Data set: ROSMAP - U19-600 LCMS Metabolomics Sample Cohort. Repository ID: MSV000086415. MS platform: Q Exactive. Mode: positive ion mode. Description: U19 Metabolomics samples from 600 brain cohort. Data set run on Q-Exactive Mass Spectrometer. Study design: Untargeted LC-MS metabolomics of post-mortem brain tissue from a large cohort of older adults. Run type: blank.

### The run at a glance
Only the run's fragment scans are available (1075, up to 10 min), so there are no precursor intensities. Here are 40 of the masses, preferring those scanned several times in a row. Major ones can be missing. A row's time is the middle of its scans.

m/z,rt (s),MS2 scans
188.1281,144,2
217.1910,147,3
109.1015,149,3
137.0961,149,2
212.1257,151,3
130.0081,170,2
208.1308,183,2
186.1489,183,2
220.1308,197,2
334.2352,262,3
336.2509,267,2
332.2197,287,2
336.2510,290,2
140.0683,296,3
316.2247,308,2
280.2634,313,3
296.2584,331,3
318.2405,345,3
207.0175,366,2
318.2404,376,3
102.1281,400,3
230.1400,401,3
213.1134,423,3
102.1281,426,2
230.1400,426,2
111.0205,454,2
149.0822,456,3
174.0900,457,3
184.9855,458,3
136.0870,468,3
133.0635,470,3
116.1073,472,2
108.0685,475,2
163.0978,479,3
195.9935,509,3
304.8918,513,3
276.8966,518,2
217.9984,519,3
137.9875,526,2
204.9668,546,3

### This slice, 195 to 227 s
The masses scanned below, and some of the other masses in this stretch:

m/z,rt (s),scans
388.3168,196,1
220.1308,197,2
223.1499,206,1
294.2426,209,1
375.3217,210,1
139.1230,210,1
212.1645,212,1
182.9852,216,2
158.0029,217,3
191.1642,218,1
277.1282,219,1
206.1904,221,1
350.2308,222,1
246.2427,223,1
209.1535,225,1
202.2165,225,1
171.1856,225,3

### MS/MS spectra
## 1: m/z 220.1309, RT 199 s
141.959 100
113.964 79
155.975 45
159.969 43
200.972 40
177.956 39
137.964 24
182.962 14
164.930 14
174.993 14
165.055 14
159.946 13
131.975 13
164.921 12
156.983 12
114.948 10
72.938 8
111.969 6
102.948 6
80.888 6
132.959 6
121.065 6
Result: Tentative composition C11H19NNaO2+. Another ion of the same compound would help confirm this. Much of the strong signal is not assigned to this ion.

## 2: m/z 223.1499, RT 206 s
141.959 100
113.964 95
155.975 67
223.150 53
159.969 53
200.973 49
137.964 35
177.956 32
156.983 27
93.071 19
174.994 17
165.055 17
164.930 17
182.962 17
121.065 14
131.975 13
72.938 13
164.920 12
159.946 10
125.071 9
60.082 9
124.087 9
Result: No confident match or formula.

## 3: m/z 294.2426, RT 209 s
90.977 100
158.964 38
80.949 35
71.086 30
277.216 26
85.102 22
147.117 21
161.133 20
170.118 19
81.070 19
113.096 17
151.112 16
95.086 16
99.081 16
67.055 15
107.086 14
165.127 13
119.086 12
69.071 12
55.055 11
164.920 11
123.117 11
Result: Tentative composition C18H32NO2+. Confidence 0.78.
Peaks:
- 277.216 = C18H29O2+
- 170.118 = C9H16NO2+
- 165.127 = C11H17O+
- 161.133 = C12H17+
- 151.112 = C10H15O+
- 147.117 = C11H15+
- 123.117 = C9H15+
- 119.086 = C9H11+
- 113.096 = C7H13O+
- 107.086 = C8H11+
- 99.081 = C6H11O+
- 95.086 = C7H11+
- 85.102 = C6H13+
- 81.070 = C6H9+
- 71.086 = C5H11+
- 69.071 = C5H9+
- 67.055 = C5H7+
- 55.055 = C4H7+

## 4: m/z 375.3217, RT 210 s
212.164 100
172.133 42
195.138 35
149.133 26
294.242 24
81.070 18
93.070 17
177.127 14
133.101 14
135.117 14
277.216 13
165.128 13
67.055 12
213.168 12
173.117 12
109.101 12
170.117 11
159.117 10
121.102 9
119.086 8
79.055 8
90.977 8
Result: Not annotated.

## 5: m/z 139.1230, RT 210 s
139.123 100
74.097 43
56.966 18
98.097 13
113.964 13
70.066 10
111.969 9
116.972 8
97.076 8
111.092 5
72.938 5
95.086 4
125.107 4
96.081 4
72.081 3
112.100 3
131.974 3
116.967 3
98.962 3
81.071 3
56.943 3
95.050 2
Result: Ion formula C8H15N2+; adduct and structure open. This scan alone may not settle the call. Confidence 0.97.
Peaks:
- 139.123 = C8H15N2+ precursor
- 125.107 = C7H13N2+
- 111.092 = C6H11N2+
- 98.097 = C6H12N+
- 97.076 = C5H9N2+
- 96.081 = C6H10N+
- 95.086 = C7H11+
- 81.071 = C6H9+
- 74.097 = C4H12N+
- 72.081 = C4H10N+
- 70.066 = C4H8N+

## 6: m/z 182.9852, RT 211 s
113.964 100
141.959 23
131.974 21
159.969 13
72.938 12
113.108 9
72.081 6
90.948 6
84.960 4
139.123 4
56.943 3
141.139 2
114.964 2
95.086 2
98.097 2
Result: Likely inorganic or metal-containing ion. Confidence 0.80.

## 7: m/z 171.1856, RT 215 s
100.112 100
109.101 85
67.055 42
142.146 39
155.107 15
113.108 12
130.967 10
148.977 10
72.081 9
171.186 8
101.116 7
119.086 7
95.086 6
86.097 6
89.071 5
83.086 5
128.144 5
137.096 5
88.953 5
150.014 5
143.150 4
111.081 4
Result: Ion C10H23N2+, likely [M+H]+ of C10H22N2; structure open. Confidence 0.84.
Peaks:
- 171.186 = C10H23N2+ precursor
- 128.144 = C8H18N+
- 113.108 = C6H13N2+
- 100.112 = C6H14N+
- 86.097 = C5H12N+
- 83.086 = C6H11+
- 72.081 = C4H10N+
- 67.055 = C5H7+

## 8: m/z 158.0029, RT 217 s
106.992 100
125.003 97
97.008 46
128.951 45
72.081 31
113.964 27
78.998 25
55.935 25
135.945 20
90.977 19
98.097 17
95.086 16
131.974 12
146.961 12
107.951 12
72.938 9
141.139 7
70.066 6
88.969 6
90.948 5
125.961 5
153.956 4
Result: Unassigned.

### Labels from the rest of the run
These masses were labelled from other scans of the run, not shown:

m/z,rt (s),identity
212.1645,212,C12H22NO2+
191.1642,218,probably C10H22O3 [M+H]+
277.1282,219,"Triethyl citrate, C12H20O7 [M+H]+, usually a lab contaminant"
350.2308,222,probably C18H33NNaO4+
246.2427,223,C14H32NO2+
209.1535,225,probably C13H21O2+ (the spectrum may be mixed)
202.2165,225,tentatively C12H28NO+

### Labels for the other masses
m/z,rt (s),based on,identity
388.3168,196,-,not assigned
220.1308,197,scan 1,tentatively C11H19NNaO2+ (the spectrum may be mixed)
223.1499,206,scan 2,not assigned
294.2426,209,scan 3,tentatively C18H32NO2+
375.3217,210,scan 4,not assigned
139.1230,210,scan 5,probably C8H15N2+
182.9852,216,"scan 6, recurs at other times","probably an inorganic or metal-containing ion (perhaps background, or a peak's tail)"
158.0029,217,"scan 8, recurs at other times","not assigned (perhaps background, or a peak's tail)"
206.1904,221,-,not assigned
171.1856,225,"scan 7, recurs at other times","probably C10H22N2 [M+H]+ (perhaps background, or a peak's tail)"